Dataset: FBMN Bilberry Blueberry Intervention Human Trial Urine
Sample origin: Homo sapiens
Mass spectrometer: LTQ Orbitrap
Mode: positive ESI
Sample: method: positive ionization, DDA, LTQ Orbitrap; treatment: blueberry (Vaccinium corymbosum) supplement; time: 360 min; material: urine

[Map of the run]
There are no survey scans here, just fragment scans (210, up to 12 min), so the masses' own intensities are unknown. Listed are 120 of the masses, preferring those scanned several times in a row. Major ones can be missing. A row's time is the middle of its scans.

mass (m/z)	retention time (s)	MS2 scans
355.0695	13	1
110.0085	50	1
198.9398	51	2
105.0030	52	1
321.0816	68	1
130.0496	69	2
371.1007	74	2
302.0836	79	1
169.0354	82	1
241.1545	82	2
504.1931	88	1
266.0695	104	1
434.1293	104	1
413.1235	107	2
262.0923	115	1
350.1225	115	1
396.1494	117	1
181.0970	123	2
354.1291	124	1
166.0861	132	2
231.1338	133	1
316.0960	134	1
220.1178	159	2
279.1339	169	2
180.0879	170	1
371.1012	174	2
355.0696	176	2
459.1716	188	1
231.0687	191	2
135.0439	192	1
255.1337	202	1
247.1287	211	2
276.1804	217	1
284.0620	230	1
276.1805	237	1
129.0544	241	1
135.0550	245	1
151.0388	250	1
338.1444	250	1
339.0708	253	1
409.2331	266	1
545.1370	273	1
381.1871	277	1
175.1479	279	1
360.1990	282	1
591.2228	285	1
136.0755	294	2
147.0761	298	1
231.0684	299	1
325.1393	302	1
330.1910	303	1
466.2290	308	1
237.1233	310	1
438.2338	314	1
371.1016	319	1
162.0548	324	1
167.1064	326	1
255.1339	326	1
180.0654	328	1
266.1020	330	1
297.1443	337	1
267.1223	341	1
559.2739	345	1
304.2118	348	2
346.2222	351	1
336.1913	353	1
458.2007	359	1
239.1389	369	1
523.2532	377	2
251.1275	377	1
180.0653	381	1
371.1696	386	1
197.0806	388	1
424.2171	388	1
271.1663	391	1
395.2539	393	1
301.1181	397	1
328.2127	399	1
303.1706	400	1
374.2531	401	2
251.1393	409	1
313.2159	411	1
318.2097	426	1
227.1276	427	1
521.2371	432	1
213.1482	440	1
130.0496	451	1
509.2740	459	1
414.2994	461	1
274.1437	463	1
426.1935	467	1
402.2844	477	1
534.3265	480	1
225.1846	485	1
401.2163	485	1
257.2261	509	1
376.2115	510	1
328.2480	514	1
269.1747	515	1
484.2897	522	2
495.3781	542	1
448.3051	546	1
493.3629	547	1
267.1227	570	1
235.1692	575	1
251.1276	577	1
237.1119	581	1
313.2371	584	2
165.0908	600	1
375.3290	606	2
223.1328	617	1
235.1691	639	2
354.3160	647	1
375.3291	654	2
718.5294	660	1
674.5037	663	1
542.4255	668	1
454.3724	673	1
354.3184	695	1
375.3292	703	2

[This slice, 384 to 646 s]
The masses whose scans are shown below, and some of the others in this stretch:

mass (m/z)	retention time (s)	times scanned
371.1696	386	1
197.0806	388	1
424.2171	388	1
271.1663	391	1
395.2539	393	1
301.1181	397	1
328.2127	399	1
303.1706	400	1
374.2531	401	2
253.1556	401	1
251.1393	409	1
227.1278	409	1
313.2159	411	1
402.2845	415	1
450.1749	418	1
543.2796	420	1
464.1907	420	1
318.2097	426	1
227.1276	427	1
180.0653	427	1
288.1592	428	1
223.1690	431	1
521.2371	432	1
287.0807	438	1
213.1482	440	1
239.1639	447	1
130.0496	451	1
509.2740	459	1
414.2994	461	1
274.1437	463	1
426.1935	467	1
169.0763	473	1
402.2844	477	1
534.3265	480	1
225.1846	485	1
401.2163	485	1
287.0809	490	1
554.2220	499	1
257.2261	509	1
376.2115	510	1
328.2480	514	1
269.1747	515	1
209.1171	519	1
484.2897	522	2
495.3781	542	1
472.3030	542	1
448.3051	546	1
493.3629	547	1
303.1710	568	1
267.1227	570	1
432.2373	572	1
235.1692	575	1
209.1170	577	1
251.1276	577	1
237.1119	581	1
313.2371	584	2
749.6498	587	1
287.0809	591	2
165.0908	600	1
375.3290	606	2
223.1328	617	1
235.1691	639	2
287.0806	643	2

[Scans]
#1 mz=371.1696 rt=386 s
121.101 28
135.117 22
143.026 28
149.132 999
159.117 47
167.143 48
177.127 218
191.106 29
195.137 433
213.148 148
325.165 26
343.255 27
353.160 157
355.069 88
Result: The ion is C18H27O8+. Estimated probability 1.00.
Fragment ions: 149.132: C11H17+; 159.117: C12H15+; 167.143: C11H19O+; 177.127: C12H17O+; 195.137: C12H19O2+; 213.148: C12H21O3+

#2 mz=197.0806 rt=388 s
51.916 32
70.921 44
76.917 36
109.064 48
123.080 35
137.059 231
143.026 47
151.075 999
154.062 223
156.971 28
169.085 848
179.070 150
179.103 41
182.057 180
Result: C10H13O4+; most likely C10H12O4 as [M+H]+. No structure assigned. Estimated probability 0.95.
Fragment ions: 109.064: C7H9O+ (C3H4O3 lost); 137.059: C8H9O2+ (C2H4O2 lost); 151.075: C9H11O2+ (CH2O2 lost); 154.062: C8H10O3+•; 169.085: C9H13O3+ (CO lost); 179.070: C10H11O3+ (H2O lost); 182.057: C9H10O4+•
Chance of each structure for C10H12O4 [M+H]+: 2,6-dimethoxy-3,5-dimethylcyclohexa-2,5-diene-1,4-dione, COC1=C(C)C(=O)C(C)=C(OC)C1=O, p=7%; Aurantiogliocladin, COC1=C(OC)C(=O)C(C)=C(C)C1=O, p=5%; 4,5-dimethoxy-3,6-dimethylcyclohexa-3,5-diene-1,2-dione, COC1=C(C)C(=O)C(=O)C(C)=C1OC, p=4%; other, p=84%

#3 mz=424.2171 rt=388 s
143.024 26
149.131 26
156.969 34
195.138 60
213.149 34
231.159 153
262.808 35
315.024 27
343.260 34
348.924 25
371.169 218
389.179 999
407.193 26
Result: C18H34NO10+; most likely C18H30O10 as [M+NH4]+. No structure assigned. Estimated probability 0.94.
Fragment ions: 195.138: C12H19O2+; 231.159: C12H23O4+; 371.169: C18H27O8+ (2 H2O + NH3 lost); 389.179: C18H29O9+ (H2O + NH3 lost)

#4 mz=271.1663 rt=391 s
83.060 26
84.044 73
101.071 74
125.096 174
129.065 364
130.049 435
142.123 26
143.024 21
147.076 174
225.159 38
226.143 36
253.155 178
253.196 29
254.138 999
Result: Probably FA 8:1 amide of glutamine, C13H22N2O4, as [M+H]+. Estimated probability 0.73.
Fragment ions: 84.044: C4H6NO+; 101.071: C4H9N2O+; 125.096: C8H13O+; 129.065: C5H9N2O2+; 130.049: C5H8NO3+; 147.076: C5H11N2O3+; 253.155: C13H21N2O3+ (H2O lost); 254.138: C13H20NO4+ (NH3 lost)

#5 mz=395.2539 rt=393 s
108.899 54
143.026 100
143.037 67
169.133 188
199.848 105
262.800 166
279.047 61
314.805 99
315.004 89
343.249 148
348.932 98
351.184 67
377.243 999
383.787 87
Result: Tentative composition C21H35N2O5+. Estimated probability 0.73.
Fragment ions: 169.133: C9H17N2O+; 377.243: C21H33N2O4+ (H2O lost)

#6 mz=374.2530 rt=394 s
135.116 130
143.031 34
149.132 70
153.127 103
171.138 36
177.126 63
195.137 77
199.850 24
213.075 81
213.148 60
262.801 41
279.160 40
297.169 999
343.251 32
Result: Tentative composition C19H36NO6+. Estimated probability 0.61.
Fragment ions: 135.116: C10H15+; 149.132: C11H17+; 153.127: C10H17O+; 177.126: C12H17O+; 195.137: C12H19O2+; 213.148: C12H21O3+; 297.169: C16H25O5+

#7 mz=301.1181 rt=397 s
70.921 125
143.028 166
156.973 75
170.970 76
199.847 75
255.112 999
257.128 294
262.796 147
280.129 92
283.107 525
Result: The ion is C16H17N2O4+. Estimated probability 0.99.
Fragment ions: 255.112: C15H15N2O2+ (CH2O2 lost); 257.128: C15H17N2O2+ (CO2 lost); 283.107: C16H15N2O3+ (H2O lost)

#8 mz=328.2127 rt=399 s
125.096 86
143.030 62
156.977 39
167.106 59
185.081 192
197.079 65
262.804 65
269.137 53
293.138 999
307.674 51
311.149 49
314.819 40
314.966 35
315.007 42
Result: Tentative composition C17H30NO5+. A better scan would help confirm this. Much of the strong signal is not assigned to this ion.

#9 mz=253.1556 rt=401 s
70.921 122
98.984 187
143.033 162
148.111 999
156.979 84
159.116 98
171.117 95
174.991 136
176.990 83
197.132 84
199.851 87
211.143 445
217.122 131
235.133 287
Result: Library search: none. Formula: undetermined.

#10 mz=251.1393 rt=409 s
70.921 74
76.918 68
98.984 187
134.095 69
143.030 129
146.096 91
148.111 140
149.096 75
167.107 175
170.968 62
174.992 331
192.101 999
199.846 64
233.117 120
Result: Tentative composition C13H19N2O3+. Estimated probability 0.63.
Fragment ions: 134.095: C9H12N+; 146.096: C10H12N+; 148.111: C10H14N+; 149.096: C10H13O+; 167.107: C10H15O2+ (C3H4N2O lost); 192.101: C11H14NO2+ (C2H5NO lost)

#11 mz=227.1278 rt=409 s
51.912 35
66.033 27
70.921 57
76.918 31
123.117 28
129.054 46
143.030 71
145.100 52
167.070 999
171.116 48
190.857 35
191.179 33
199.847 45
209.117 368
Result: C12H19O4+; most likely C12H18O4 as [M+H]+. No structure assigned. Estimated probability 0.81.
Fragment ions: 129.054: C6H9O3+ (C6H10O lost); 145.100: C11H13+; 167.070: C9H11O3+ (C3H8O lost); 209.117: C12H17O3+ (H2O lost)

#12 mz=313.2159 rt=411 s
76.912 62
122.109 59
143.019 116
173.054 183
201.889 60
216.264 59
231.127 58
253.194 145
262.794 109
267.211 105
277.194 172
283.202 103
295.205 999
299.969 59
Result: C21H29O2+; most likely C21H28O2 as [M+H]+. No structure assigned. Estimated probability 0.81.
Fragment ions: 253.194: C19H25+ (C2H4O2 lost); 277.194: C21H25+ (2 H2O lost); 295.205: C21H27O+ (H2O lost)
Chance of each structure: dydrogesterone, CC(=O)C1CCC2C3C=CC4=CC(=O)CCC4(C)C3CCC12C as [M+H]+, p=44%; 6beta-hydroxyprogesterone, CC(=O)C1CCC2C3CC(O)C4=CC(=O)CCC4(C)C3CCC12C as [M+H-H2O]+, p=10%; CC(=O)C1CCC2C3=CC=C4CC(O)CCC4(C)C3=CCC12C as [M+H]+, p=5%; other, p=41%

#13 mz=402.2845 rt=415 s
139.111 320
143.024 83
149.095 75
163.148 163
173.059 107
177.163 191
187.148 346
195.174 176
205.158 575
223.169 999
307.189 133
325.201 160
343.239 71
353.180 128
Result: The ion is C21H40NO6+. Estimated probability 0.96.
Fragment ions: 139.111: C9H15O+; 149.095: C10H13O+; 163.148: C12H19+; 173.059: C11H9O2+; 177.163: C13H21+; 187.148: C14H19+; 195.174: C13H23O+; 205.158: C14H21O+; 223.169: C14H23O2+; 307.189: C18H27O4+; 325.201: C18H29O5+

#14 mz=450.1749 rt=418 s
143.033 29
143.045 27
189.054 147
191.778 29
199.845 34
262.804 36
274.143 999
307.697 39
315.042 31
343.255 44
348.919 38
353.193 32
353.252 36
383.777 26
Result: Tentative composition C22H28NO9+. Estimated probability 0.68.
Fragment ions: 189.054: C11H9O3+; 274.143: C16H20NO3+
Chance of each structure for C22H27NO9 [M+H]+: CN1CCC23C=CC(O)CC2Oc2c(OC4OC(C(=O)O)C(O)C(O)C4O)ccc(c23)C1, p=11%; O=C(O)C1OC(Oc2ccc3c4c2OC2C(O)CCC5C(C3)NCCC452)C(O)C(O)C1O, p=5%; other, p=84%

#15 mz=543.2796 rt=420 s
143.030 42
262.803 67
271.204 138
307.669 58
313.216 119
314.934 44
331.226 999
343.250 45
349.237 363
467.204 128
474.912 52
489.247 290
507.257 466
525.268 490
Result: The ion is C27H43O11+. Estimated probability 0.99.
Fragment ions: 271.204: C19H27O+; 313.216: C21H29O2+; 331.226: C21H31O3+; 349.237: C21H33O4+; 489.247: C27H37O8+ (3 H2O lost); 507.257: C27H39O9+ (2 H2O lost); 525.268: C27H41O10+ (H2O lost)
Chance of each structure for C27H42O11 [M+H]+: Cortolone-3-glucuronide, CC12CC(OC3OC(C(=O)O)C(O)C(O)C3O)CCC1CCC1C2C(=O)CC2(C)C1CCC2(O)C(O)CO, p=28%; CC12CCC(OC3OC(C(=O)O)C(O)C(O)C3O)CC1CCC1C2C(=O)CC2(C)C1CCC2(O)C(O)CO, p=17%; other, p=55%

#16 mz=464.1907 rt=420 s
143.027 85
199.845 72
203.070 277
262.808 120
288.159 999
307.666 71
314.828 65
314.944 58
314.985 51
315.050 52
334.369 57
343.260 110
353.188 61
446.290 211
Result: Tentative composition C23H30NO9+. Estimated probability 0.80.
Fragment ions: 203.070: C12H11O3+; 288.159: C17H22NO3+
Chance of each structure for C23H29NO9 [M+H]+: CN1CCC23c4c5ccc(O)c4OC2C(OC2OC(C(=O)O)C(O)C(O)C2O)CCC3C1C5, p=11%; other, p=89%

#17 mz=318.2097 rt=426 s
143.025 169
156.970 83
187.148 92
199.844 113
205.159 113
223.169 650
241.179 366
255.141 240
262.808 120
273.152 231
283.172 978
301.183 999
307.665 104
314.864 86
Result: The ion is C16H32NO3S+. Estimated probability 0.98.
Fragment ions: 187.148: C14H19+; 205.159: C14H21O+; 223.169: C14H23O2+; 241.179: C14H25O3+ (C2H7NS lost); 255.141: C14H23O2S+; 273.152: C14H25O3S+ (C2H7N lost); 283.172: C16H27O2S+ (H2O + NH3 lost); 301.183: C16H29O3S+ (NH3 lost)

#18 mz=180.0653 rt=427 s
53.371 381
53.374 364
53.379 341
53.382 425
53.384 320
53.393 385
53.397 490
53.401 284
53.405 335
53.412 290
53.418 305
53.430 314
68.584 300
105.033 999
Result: C9H10NO3+; most likely C9H9NO3 as [M+H]+. No structure assigned. Much of the strong signal is not assigned to this ion.

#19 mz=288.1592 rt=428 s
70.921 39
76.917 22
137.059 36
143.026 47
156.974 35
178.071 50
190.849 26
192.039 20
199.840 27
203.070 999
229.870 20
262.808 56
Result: The ion is C17H22NO3+. Estimated probability 0.96.
Fragment ions: 203.070: C12H11O3+ (C5H11N lost)

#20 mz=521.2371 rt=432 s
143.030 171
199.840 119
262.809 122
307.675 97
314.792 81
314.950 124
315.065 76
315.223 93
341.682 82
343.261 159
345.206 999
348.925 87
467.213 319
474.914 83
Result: Tentative composition C27H37O10+. A better scan would help confirm this. Estimated probability 0.79.
Fragment ions: 343.261: C23H35O2+; 345.206: C21H29O4+
Chance of each structure for C27H36O10 [M+H]+: CCCCCc1cc(O)c2c(c1)OC(C)(C)C1CCC(C(=O)OC3OC(C(=O)O)C(O)C(O)C3O)=CC21, p=13%; other, p=87%

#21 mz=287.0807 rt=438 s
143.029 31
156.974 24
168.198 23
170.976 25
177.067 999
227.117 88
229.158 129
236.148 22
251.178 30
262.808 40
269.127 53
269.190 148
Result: C9H21O6P2+; most likely C9H20O6P2 as [M+H]+. No structure assigned. A better scan would help confirm this. Estimated probability 0.71.
Fragment ions: 177.067: C7H14O3P+
Chance of each structure for C9H20O6P2 [M+H]+: CCC1(COP(C)(=O)OC)COP(C)(=O)OC1, p=27%; other, p=73%

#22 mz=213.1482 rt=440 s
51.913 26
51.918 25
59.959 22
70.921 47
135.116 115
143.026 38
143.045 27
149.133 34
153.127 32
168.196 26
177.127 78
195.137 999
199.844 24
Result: C12H21O3+; most likely C12H20O3 as [M+H]+. No structure assigned. Estimated probability 0.95.
Fragment ions: 135.116: C10H15+ (C2H6O3 lost); 177.127: C12H17O+ (2 H2O lost); 195.137: C12H19O2+ (H2O lost)

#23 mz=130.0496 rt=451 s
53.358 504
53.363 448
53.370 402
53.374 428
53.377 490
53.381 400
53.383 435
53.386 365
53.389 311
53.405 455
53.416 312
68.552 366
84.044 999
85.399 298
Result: The ion is C5H8NO3+. A better scan would help confirm this. Much of the strong signal is not assigned to this ion.

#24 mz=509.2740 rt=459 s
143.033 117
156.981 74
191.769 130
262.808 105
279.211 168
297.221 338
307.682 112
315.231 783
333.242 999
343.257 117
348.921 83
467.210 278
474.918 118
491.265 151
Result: C27H41O9+; most likely C27H40O9 as [M+H]+. No structure assigned. A better scan would help confirm this. Estimated probability 0.76.
Fragment ions: 279.211: C21H27+; 297.221: C21H29O+; 315.231: C21H31O2+; 333.242: C21H33O3+

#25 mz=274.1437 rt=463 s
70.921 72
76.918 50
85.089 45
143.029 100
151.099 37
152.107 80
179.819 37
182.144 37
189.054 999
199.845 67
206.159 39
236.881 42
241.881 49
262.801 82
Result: The ion is C16H20NO3+. Estimated probability 0.92.
Fragment ions: 152.107: C9H14NO+; 189.054: C11H9O3+ (C5H11N lost)

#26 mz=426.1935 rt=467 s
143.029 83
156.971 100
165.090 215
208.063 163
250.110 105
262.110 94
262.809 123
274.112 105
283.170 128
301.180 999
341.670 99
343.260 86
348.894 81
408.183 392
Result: Tentative composition C21H32NO6S+. Estimated probability 0.55.
Fragment ions: 165.090: C10H13O2+; 208.063: C7H14NO4S+; 250.110: C10H20NO4S+; 262.110: C11H20NO4S+; 301.180: C19H25O3+; 408.183: C21H30NO5S+ (H2O lost)

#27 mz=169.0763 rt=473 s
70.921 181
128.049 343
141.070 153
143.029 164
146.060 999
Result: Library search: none. Formula: undetermined.

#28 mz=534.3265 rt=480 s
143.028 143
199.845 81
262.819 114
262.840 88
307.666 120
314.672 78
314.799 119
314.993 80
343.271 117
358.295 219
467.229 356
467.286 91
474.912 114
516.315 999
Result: Tentative composition C26H48NO10+. Estimated probability 0.54.
Fragment ions: 358.295: C20H40NO4+; 516.315: C26H46NO9+ (H2O lost)

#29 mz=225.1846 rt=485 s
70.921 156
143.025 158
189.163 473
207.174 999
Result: C14H25O2+; most likely C14H24O2 as [M+H]+. No structure assigned. Estimated probability 0.84.
Fragment ions: 189.163: C14H21+ (2 H2O lost); 207.174: C14H23O+ (H2O lost)
Chance of each structure for C14H24O2 [M+H]+: 1,3,7,11-tetramethyl-2-oxatricyclo[5.3.1.04,8]undecan-3-ol, CC1C2(C)CCC3C(CCC31C)C(C)(O)O2, p=18%; 14-methyl-1-oxacyclotetradec-3-en-2-one, CC1CCCCCCCCCC=CC(=O)O1, p=4%; other, p=78%

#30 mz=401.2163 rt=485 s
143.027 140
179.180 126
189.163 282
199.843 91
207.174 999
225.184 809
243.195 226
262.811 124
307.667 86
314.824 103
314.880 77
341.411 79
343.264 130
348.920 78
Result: C20H33O8+; most likely C20H32O8 as [M+H]+. No structure assigned. A better scan would help confirm this. Estimated probability 0.74.
Fragment ions: 179.180: C13H23+; 189.163: C14H21+; 207.174: C14H23O+; 225.184: C14H25O2+; 243.195: C14H27O3+

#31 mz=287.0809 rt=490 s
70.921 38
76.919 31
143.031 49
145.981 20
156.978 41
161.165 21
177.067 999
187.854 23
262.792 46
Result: Tentative composition C9H21O6P2+. A better scan would help confirm this. Estimated probability 0.70.
Fragment ions: 177.067: C7H14O3P+
Chance of each structure for C9H20O6P2 [M+H]+: CCC1(COP(C)(=O)OC)COP(C)(=O)OC1, p=34%; other, p=66%

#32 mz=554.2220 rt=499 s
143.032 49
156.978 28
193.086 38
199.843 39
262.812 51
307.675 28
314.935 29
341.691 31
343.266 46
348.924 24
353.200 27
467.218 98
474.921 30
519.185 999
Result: Tentative composition C26H36NO12+. A better scan would help confirm this. Estimated probability 0.69.
Fragment ions: 519.185: C26H31O11+ (H2O + NH3 lost)

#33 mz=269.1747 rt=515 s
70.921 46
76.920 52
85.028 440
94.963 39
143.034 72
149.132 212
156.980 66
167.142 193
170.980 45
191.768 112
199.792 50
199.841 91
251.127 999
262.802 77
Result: The ion is C15H25O4+. A better scan would help confirm this. Much of the strong signal is not assigned to this ion.

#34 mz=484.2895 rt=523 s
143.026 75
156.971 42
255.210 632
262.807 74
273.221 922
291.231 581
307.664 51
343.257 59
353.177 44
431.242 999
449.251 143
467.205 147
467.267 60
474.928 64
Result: Tentatively Androsterone glucuronide, CC12CCC3C(CCC4CC(OC5OC(C(=O)O)C(O)C(O)C5O)CCC43C)C1CCC2=O or a related isomer (C25H38O8, [M+NH4]+). Estimated probability 0.55. Likely class: Steroids and steroid derivatives.
Fragment ions: 255.210: C19H27+; 273.221: C19H29O+; 291.231: C19H31O2+; 431.242: C25H35O6+ (2 H2O + NH3 lost); 449.251: C25H37O7+ (H2O + NH3 lost)

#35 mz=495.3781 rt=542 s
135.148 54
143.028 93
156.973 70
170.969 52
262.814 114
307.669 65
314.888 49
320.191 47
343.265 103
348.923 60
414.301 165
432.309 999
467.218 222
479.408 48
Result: Tentative composition C28H51N2O5+. Estimated probability 0.56.
Fragment ions: 432.309: C26H42NO4+

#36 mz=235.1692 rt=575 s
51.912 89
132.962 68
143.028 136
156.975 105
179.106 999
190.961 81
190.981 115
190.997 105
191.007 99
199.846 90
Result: Tentative composition C15H23O2+. Estimated probability 0.81.
Fragment ions: 179.106: C11H15O2+ (C4H8 lost)

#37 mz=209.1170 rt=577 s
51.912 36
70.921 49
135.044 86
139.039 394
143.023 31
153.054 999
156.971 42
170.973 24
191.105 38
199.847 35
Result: C12H17O3+; most likely C12H16O3 as [M+H]+. No structure assigned. Estimated probability 0.74.
Fragment ions: 135.044: C8H7O2+ (C4H10O lost); 139.039: C7H7O3+ (C5H10 lost); 153.054: C8H9O3+ (C4H8 lost)

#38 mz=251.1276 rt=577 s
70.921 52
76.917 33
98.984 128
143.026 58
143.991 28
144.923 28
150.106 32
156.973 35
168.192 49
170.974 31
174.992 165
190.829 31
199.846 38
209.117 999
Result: Tentative composition C14H19O4+. Estimated probability 0.69.
Fragment ions: 209.117: C12H17O3+ (C2H2O lost)
Chance of each structure: CCCCCc1oc(CCC(=O)O)c(C(=O)O)c1C as [M+H-H2O]+, p=11%; Trichorin B, COc1ccc(C=C(C)C)c(OC(C)=O)c1OC as [M+H]+, p=3%; other, p=86%

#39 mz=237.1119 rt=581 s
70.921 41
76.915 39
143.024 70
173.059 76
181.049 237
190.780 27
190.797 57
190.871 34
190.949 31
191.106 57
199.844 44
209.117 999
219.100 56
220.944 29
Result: The ion is C13H17O4+. Estimated probability 0.99.
Fragment ions: 173.059: C11H9O2+; 181.049: C9H9O4+ (C4H8 lost); 191.106: C12H15O2+ (CH2O2 lost); 209.117: C12H17O3+ (CO lost)

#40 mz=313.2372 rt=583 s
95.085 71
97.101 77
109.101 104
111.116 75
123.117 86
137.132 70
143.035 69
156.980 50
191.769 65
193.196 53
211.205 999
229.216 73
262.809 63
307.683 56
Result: C18H33O4+; most likely C18H32O4 as [M+H]+. No structure assigned. Estimated probability 0.76.
Fragment ions: 95.085: C7H11+; 97.101: C7H13+; 109.101: C8H13+; 111.116: C8H15+; 123.117: C9H15+; 137.132: C10H17+; 193.196: C14H25+; 211.205: C14H27O+; 229.216: C14H29O2+ (C4H4O2 lost)

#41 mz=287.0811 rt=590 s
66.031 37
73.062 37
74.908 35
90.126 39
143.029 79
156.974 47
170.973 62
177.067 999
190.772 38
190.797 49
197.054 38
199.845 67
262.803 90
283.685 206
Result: Tentative composition C9H21O6P2+. A better scan would help confirm this. Estimated probability 0.72.
Fragment ions: 177.067: C7H14O3P+
Chance of each structure for C9H20O6P2 [M+H]+: CCC1(COP(C)(=O)OC)COP(C)(=O)OC1, p=29%; other, p=71%

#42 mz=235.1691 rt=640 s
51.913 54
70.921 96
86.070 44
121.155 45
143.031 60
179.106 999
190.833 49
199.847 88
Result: Tentative composition C15H23O2+. Estimated probability 0.90.
Fragment ions: 179.106: C11H15O2+ (C4H8 lost)

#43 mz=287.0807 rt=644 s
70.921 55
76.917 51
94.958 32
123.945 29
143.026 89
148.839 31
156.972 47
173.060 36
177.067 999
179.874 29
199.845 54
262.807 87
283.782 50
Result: Tentative composition C9H21O6P2+. A better scan would help confirm this. Estimated probability 0.73.
Fragment ions: 177.067: C7H14O3P+
Chance of each structure for C9H20O6P2 [M+H]+: CCC1(COP(C)(=O)OC)COP(C)(=O)OC1, p=29%; other, p=71%

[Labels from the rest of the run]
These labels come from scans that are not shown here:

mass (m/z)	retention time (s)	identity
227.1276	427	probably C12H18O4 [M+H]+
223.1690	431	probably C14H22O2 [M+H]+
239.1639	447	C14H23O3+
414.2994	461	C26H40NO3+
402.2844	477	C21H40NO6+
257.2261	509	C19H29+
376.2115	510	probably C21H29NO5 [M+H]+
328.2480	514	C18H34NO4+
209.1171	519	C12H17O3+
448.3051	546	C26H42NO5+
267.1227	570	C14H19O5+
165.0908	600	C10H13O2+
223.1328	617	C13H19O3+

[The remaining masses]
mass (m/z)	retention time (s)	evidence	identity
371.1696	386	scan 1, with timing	probably [M+H-2H2O]+ of the molecule that gives 424.2171 (C18H30O10)
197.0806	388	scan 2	probably C10H12O4 [M+H]+
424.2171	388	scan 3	probably C18H30O10 [M+NH4]+
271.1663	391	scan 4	likely FA 8:1 amide of glutamine, C13H22N2O4 [M+H]+
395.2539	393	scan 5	tentatively C21H35N2O5+
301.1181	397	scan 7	C16H17N2O4+
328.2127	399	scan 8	tentatively C17H30NO5+ (the spectrum may be mixed)
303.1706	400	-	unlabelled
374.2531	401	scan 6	tentatively C19H36NO6+
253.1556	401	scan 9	unlabelled
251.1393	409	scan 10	tentatively C13H19N2O3+
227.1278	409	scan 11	probably C12H18O4 [M+H]+
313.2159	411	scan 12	probably C21H28O2 [M+H]+
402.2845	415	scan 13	C21H40NO6+
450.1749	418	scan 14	tentatively C22H28NO9+
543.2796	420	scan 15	C27H43O11+
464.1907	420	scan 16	tentatively C23H30NO9+
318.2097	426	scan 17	C16H32NO3S+
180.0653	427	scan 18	probably C9H9NO3 [M+H]+ (the spectrum may be mixed)
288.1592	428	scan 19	C17H22NO3+
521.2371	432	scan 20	tentatively C27H37O10+
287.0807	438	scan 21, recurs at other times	probably C9H20O6P2 [M+H]+ (perhaps background, or a peak's tail)
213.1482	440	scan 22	probably C12H20O3 [M+H]+
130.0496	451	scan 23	probably C5H8NO3+ (the spectrum may be mixed)
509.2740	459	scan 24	probably C27H40O9 [M+H]+
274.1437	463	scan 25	C16H20NO3+
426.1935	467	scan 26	tentatively C21H32NO6S+
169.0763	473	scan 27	unlabelled
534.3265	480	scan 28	tentatively C26H48NO10+
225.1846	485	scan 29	probably C14H24O2 [M+H]+
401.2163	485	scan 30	probably C20H32O8 [M+H]+
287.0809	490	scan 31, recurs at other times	tentatively C9H21O6P2+ (perhaps background, or a peak's tail)
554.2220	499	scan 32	tentatively C26H36NO12+
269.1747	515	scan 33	probably C15H25O4+ (the spectrum may be mixed)
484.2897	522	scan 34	tentatively Androsterone glucuronide or an isomer, C25H38O8 [M+NH4]+
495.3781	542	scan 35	tentatively C28H51N2O5+
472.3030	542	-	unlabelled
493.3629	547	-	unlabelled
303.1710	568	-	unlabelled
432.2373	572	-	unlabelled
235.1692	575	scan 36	tentatively C15H23O2+
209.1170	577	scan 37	probably C12H16O3 [M+H]+
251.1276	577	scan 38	tentatively C14H19O4+
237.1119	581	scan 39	C13H17O4+
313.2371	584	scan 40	probably C18H32O4 [M+H]+
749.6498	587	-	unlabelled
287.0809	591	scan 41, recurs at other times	tentatively C9H21O6P2+ (perhaps background, or a peak's tail)
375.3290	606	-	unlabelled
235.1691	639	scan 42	tentatively C15H23O2+
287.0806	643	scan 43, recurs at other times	tentatively C9H21O6P2+ (perhaps background, or a peak's tail)

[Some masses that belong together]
- At 388 s, 2 masses probably come from one molecule, C18H30O10: 424.2171 [M+NH4]+ and 371.1696 [M+H-2H2O]+.